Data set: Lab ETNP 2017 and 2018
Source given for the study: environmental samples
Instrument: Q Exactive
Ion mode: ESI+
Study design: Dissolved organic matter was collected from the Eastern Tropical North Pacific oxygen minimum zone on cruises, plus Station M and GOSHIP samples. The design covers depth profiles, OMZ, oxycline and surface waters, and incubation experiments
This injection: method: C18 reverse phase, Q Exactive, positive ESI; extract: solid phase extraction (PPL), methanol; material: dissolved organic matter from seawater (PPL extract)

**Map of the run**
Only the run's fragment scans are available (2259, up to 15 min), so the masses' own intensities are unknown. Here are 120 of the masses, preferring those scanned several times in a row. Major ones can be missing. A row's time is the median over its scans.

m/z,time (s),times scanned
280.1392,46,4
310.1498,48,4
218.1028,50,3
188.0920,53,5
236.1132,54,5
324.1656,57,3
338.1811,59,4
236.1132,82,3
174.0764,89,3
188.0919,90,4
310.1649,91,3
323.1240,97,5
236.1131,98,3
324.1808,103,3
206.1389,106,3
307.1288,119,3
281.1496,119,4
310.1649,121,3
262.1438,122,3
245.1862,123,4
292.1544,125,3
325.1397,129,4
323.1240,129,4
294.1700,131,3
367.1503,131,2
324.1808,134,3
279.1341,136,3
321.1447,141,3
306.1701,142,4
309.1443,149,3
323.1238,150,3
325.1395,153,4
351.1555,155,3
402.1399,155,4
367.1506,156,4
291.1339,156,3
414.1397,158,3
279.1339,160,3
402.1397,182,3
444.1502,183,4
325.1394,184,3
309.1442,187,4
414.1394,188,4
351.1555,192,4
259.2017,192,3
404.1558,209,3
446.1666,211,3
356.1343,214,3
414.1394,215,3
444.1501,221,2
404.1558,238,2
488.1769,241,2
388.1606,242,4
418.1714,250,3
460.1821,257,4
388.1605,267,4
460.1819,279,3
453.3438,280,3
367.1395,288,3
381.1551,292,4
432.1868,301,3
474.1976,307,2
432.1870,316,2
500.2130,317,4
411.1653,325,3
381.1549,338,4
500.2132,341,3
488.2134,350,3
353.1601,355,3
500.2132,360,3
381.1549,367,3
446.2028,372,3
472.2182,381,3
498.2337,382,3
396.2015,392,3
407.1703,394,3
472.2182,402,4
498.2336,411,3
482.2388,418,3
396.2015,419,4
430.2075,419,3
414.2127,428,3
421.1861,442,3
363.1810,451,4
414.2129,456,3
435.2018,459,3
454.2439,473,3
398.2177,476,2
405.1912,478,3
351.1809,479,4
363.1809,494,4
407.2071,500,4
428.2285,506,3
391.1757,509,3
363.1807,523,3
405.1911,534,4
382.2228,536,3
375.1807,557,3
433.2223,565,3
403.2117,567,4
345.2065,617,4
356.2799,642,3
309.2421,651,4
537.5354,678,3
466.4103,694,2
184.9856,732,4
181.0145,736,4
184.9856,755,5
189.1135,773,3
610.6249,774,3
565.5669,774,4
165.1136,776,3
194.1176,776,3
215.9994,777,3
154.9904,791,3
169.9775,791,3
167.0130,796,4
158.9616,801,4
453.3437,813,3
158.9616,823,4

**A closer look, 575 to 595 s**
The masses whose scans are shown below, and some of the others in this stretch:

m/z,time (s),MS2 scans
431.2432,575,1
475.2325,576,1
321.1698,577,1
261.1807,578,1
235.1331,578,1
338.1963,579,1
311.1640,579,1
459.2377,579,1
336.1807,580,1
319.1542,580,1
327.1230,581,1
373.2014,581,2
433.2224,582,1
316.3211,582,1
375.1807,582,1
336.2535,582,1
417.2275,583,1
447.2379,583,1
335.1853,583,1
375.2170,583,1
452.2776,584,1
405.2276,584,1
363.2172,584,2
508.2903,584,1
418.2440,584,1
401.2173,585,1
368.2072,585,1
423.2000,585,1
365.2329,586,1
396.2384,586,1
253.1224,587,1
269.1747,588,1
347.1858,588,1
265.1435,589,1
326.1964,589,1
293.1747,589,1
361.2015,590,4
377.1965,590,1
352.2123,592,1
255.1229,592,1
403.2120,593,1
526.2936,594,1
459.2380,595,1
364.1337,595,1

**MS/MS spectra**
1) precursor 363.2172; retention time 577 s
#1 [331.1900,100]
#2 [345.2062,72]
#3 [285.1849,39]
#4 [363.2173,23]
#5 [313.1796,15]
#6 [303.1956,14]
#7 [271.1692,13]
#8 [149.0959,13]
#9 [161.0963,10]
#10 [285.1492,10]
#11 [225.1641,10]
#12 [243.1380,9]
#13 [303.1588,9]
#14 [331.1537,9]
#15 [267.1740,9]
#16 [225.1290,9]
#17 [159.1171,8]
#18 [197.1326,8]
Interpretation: Peaks explained: 345.2062 C21H29O4+, 331.1900 C20H27O4+, 313.1796 C20H25O3+, 303.1956 C19H27O3+, 285.1849 C19H25O2+, 271.1692 C18H23O2+. The ion is C21H31O5+.

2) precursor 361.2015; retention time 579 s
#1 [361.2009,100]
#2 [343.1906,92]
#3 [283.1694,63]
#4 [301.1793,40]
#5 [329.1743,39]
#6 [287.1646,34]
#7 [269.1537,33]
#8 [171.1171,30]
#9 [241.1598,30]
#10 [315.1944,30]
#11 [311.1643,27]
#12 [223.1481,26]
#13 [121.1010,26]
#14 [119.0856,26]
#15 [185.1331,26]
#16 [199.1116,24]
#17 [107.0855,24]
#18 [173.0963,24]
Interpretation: Assigned product ions: 343.1906 C21H27O4+, 329.1743 C20H25O4+, 301.1793 C19H25O3+, 283.1694 C19H23O2+. The ion is C21H29O5+.

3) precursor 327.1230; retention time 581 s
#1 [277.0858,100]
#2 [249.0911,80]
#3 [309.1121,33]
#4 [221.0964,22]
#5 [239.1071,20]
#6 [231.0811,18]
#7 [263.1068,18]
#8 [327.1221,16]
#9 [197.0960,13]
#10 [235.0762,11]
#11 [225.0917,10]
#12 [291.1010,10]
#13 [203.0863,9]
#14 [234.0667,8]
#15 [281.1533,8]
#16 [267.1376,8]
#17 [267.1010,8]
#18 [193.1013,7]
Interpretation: Peaks explained: 309.1121 C19H17O4+, 277.0858 C18H13O3+, 249.0911 C17H13O2+, 239.1071 C16H15O2+, 231.0811 C17H11O+, 221.0964 C16H13O+. The ion is C19H19O5+.

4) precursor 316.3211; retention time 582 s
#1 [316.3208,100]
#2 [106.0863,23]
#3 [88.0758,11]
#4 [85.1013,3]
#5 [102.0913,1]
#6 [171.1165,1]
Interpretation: The ion is C19H42NO2+.

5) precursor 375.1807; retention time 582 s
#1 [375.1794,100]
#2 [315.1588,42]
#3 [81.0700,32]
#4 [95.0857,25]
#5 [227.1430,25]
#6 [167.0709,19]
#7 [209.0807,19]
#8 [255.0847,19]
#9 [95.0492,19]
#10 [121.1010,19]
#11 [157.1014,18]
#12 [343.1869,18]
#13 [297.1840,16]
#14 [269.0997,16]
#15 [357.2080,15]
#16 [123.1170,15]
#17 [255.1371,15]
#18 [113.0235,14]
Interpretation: Assigned ions: 315.1588 C19H23O4+, 227.1430 C16H19O+, 95.0857 C7H11+, 81.0700 C6H9+. The ion is C21H27O6+.

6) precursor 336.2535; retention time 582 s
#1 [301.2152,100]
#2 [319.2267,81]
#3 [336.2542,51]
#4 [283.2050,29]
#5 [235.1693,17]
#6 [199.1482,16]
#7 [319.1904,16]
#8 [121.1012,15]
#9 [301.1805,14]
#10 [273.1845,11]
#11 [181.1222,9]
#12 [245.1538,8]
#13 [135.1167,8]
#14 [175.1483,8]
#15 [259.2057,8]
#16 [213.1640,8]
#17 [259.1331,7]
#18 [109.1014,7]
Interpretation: Peaks explained: 319.2267 C20H31O3+, 301.2152 C20H29O2+. Ion C20H34NO3+, likely [M+NH4]+ of C20H30O3; structure open.

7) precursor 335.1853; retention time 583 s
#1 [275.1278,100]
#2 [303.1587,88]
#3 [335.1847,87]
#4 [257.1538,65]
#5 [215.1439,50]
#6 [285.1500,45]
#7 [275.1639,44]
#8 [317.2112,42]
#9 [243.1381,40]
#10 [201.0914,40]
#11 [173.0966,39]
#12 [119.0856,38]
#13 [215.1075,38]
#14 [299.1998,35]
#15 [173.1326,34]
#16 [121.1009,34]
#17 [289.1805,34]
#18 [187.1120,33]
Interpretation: Assigned product ions: 303.1587 C18H23O4+, 285.1500 C18H21O3+, 275.1639 C17H23O3+, 275.1278 C16H19O4+, 257.1538 C17H21O2+, 215.1439 C15H19O+. The ion is C19H27O5+.

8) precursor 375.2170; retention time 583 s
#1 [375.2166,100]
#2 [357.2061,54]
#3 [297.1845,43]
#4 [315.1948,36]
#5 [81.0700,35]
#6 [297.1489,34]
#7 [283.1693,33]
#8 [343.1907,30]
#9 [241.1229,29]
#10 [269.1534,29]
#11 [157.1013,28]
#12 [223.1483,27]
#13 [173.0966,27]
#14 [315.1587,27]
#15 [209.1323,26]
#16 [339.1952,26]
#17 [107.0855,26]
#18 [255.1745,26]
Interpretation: Peaks explained: 357.2061 C22H29O4+, 315.1948 C20H27O3+, 297.1845 C20H25O2+, 297.1489 C19H21O3+, 283.1693 C19H23O2+, 81.0700 C6H9+. The ion is C22H31O5+.

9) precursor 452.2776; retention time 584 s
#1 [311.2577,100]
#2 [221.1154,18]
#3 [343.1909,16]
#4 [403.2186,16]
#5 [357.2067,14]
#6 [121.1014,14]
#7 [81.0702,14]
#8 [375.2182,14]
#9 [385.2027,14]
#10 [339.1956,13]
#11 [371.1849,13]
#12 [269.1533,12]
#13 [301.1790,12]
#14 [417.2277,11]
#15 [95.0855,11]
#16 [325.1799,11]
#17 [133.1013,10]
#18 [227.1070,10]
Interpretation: Fragments: 311.2577 C19H35O3+, 121.1014 C9H13+, 95.0855 C7H11+, 81.0702 C6H9+. lysophosphatidylethanolamine; LPE 16:1; C21H42NO7P; [M+H]+.

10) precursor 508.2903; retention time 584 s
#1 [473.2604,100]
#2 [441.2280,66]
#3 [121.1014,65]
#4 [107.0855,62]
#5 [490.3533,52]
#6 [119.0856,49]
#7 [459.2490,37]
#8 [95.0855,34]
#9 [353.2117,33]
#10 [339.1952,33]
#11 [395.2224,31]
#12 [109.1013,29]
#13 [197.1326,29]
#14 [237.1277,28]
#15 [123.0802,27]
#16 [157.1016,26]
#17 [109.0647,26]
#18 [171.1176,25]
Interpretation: Assigned ions: 441.2280 C26H33O6+, 121.1014 C9H13+. Best ion formula, uncertain: C27H42NO8+.

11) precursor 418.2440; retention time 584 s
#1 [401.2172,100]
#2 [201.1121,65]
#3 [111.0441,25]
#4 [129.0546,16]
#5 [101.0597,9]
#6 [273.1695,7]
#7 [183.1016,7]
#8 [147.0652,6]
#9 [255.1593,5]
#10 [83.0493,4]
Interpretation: Peaks explained: 401.2172 C20H33O8+, 201.1121 C10H17O4+, 111.0441 C6H7O2+. The ion is C20H36NO8+. Class: Carboxylic acids and derivatives.

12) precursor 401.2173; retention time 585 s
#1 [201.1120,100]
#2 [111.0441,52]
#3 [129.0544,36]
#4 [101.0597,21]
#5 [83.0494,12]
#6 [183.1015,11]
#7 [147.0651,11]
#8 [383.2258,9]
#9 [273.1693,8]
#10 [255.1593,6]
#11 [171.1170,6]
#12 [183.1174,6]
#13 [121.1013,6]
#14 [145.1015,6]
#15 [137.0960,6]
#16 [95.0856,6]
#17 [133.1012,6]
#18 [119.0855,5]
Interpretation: Possibly a dimer of the ion at 201.1120. Low-mass fragments fit 171.1170 C13H15+, 121.1013 C9H13+, 111.0441 C6H7O2+, 101.0597 C5H9O2+, 83.0494 C5H7O+. Tentative formulas, best first: C20H33O8+ 0.79. If right, neutral C20H32O8, [M+H]+. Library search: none.

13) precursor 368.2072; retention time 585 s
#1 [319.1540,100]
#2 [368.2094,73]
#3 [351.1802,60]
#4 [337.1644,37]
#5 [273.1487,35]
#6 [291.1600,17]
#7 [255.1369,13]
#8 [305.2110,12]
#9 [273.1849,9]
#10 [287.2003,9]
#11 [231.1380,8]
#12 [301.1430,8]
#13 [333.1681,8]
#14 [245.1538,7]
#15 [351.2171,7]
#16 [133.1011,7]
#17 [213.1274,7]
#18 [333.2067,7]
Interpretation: Mass differences fit NH3 to 351.1802, CH5N to 337.1644. Tentative formulas, best first: C19H30NO6+ 0.88. If right, neutral C19H26O6, [M+NH4]+. Assuming C19H30NO6+: fragments: 351.1802 C19H27O6+, 337.1644 C18H25O6+, 319.1540 C18H23O5+, 273.1487 C17H21O3+. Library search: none.

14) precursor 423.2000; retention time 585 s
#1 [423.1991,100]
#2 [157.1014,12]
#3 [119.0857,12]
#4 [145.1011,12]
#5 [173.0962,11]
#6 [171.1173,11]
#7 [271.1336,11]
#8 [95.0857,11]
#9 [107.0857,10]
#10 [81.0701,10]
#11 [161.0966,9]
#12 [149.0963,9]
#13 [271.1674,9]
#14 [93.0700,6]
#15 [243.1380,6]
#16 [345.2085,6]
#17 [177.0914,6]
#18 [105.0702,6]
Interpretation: Mass differences fit C6H12O6 to 243.1380. Tentatively (AA-BD)2 cylic, O=C1CCCCC(=O)OCCCCOC(=O)CCCCC(=O)OCCCCO1 or a related isomer (C20H32O8, [M+Na]+). This ion alone may not settle the call.

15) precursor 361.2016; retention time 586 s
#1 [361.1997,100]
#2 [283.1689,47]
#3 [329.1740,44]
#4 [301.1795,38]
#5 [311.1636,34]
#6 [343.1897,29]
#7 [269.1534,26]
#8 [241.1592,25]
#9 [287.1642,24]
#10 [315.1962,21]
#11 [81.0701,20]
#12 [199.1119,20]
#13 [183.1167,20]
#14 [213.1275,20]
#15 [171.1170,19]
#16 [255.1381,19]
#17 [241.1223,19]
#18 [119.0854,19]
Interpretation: Fragment formulas: 329.1740 C20H25O4+, 301.1795 C19H25O3+, 283.1689 C19H23O2+. The ion is C21H29O5+.

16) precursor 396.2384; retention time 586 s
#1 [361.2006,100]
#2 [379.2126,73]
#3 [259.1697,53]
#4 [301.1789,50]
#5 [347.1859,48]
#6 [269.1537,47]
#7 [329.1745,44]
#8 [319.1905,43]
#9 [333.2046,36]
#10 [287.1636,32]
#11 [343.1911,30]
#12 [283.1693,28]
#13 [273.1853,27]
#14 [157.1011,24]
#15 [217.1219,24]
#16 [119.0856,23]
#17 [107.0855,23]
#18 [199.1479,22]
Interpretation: Assigned ions: 379.2126 C21H31O6+, 361.2006 C21H29O5+. Ion C21H34NO6+, likely [M+NH4]+ of C21H30O6; structure open.

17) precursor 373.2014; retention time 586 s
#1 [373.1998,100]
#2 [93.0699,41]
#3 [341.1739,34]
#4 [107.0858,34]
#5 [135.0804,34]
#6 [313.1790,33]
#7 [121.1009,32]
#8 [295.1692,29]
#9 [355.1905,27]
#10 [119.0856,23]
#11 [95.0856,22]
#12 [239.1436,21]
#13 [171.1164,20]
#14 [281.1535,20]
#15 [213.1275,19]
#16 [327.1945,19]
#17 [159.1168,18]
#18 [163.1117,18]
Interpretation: Fragment formulas: 341.1739 C21H25O4+, 93.0699 C7H9+. The ion is C22H29O5+.

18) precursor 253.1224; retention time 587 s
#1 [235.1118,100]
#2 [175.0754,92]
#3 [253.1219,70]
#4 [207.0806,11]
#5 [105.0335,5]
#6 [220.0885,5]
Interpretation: Peaks explained: 235.1118 C17H15O+, 207.0806 C15H11O+, 175.0754 C11H11O2+, 105.0335 C7H5O+. The ion is C17H17O2+.

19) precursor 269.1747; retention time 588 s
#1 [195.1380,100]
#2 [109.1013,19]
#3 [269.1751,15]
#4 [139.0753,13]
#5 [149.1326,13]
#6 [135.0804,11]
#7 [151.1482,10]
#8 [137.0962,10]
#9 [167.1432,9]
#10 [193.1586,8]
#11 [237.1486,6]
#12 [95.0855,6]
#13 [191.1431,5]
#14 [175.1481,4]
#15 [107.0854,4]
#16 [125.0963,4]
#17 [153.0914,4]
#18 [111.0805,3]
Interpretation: Peaks explained: 195.1380 C12H19O2+, 109.1013 C8H13+. Ion C15H25O4+, likely [M+H]+ of C15H24O4; structure open.

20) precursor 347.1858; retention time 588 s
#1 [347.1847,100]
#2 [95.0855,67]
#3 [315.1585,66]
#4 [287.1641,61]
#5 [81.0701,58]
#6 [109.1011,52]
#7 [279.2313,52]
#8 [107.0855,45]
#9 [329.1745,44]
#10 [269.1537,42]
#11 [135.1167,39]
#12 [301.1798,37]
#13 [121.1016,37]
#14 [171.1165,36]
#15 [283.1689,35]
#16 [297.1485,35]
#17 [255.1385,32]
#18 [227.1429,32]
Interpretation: Fragments: 315.1585 C19H23O4+, 287.1641 C18H23O3+, 109.1011 C8H13+, 107.0855 C8H11+, 95.0855 C7H11+, 81.0701 C6H9+. The ion is C20H27O5+.

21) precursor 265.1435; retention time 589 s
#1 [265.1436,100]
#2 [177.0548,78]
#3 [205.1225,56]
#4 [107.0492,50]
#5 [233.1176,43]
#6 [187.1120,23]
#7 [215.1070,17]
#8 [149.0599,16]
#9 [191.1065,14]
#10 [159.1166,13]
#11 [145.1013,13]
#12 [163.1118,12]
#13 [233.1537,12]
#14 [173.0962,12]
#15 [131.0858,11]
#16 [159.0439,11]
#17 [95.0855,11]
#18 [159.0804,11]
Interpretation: Fragments: 205.1225 C13H17O2+, 177.0548 C10H9O3+, 107.0492 C7H7O+. The ion is C15H21O4+.

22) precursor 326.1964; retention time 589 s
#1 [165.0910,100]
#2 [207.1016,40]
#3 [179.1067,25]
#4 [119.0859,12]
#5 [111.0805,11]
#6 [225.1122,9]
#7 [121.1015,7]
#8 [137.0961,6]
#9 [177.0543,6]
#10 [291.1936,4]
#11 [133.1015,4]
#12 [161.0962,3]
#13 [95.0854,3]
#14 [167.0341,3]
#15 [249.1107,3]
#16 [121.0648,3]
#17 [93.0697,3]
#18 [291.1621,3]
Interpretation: Assigned product ions: 207.1016 C12H15O3+, 179.1067 C11H15O2+, 165.0910 C10H13O2+. The ion is C17H28NO5+.

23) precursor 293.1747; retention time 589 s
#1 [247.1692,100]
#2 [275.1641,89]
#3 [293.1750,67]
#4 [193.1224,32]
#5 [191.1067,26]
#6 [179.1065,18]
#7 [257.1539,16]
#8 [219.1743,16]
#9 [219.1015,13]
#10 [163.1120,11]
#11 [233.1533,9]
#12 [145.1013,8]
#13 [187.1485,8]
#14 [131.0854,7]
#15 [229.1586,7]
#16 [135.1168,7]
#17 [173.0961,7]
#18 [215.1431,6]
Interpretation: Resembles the [M+H]+ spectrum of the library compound (CC(C(=O)O)=C1CCC2(C)CCC(=O)C(C)C2C1=O, m/z 265.1434); the precursor differs by +C2H4. Ion C17H25O4+, neutral C17H24O4. The scaffold is a hypothesis.

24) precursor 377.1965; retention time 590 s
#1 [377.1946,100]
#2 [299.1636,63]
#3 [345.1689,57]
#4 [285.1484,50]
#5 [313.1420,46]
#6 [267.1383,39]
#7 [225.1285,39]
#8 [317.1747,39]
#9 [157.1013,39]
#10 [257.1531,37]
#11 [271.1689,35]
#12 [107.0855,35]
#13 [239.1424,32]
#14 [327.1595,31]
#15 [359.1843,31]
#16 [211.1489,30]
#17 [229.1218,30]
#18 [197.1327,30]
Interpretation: Assigned product ions: 345.1689 C20H25O5+, 313.1420 C19H21O4+, 299.1636 C19H23O3+, 285.1484 C18H21O3+. Ion C21H29O6+, likely [M+H]+ of C21H28O6; structure open. Class: Prenol lipids.

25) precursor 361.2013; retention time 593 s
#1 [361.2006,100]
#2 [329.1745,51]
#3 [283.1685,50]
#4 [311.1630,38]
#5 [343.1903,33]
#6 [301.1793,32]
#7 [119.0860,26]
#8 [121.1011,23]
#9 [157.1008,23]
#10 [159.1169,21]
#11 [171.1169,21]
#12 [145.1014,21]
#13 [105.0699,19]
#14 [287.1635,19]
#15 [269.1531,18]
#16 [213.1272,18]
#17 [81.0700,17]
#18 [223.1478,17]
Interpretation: Fragment formulas: 343.1903 C21H27O4+, 329.1745 C20H25O4+, 311.1630 C20H23O3+, 283.1685 C19H23O2+. The ion is C21H29O5+.

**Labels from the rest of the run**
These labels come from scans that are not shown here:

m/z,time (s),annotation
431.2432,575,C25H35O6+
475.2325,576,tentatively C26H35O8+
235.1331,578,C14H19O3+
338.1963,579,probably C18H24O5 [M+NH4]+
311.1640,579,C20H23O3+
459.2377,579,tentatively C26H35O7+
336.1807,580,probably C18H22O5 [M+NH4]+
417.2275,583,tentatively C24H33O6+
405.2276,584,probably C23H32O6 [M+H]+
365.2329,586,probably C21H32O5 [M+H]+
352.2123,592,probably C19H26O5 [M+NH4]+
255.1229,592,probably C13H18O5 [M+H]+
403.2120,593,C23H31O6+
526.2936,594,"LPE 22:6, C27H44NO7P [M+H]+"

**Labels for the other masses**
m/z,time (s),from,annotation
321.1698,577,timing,probably [M+H]+ of the molecule that gives 338.1963 (C18H24O5)
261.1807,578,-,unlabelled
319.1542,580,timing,probably [M+H]+ of the molecule that gives 336.1807 (C18H22O5)
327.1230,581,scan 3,C19H19O5+
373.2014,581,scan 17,C22H29O5+
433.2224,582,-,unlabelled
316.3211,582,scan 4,C19H42NO2+
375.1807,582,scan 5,C21H27O6+
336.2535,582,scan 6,probably C20H30O3 [M+NH4]+
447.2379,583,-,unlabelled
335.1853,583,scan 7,C19H27O5+
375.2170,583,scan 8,C22H31O5+
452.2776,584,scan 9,"LPE 16:1, C21H42NO7P [M+H]+"
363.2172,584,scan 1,C21H31O5+
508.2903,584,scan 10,tentatively C27H42NO8+
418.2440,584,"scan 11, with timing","probably [M+NH4]+ of the molecule that gives 423.2000 (tentatively (AA-BD)2 cylic or an isomer), usually a lab contaminant"
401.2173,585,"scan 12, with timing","probably [M+H]+ of the molecule that gives 423.2000 (tentatively (AA-BD)2 cylic or an isomer), usually a lab contaminant"
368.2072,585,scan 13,unlabelled
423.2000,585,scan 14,"tentatively (AA-BD)2 cylic or an isomer, C20H32O8 [M+Na]+, usually a lab contaminant"
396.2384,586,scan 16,probably C21H30O6 [M+NH4]+
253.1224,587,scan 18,C17H17O2+
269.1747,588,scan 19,probably C15H24O4 [M+H]+
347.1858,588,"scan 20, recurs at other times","C20H27O5+ (perhaps background, or a peak's tail)"
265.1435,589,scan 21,C15H21O4+
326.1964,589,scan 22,C17H28NO5+
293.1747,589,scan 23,probably C17H24O4 [M+H]+
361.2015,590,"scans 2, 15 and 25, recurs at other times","C21H29O5+ (perhaps background, or a peak's tail)"
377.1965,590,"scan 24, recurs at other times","probably C21H28O6 [M+H]+ (perhaps background, or a peak's tail)"
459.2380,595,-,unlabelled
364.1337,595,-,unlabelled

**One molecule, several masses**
- At 579 s, 2 masses probably come from one molecule, C18H24O5: 338.1963 [M+NH4]+ and 321.1698 [M+H]+.
- At 580 s, 2 masses probably come from one molecule, C18H22O5: 336.1807 [M+NH4]+ and 319.1542 [M+H]+.
- At 585 s, 3 masses probably come from one molecule, tentatively (AA-BD)2 cylic or an isomer (C20H32O8), usually a lab contaminant: 423.2000 [M+Na]+, 401.2173 [M+H]+ and 418.2440 [M+NH4]+.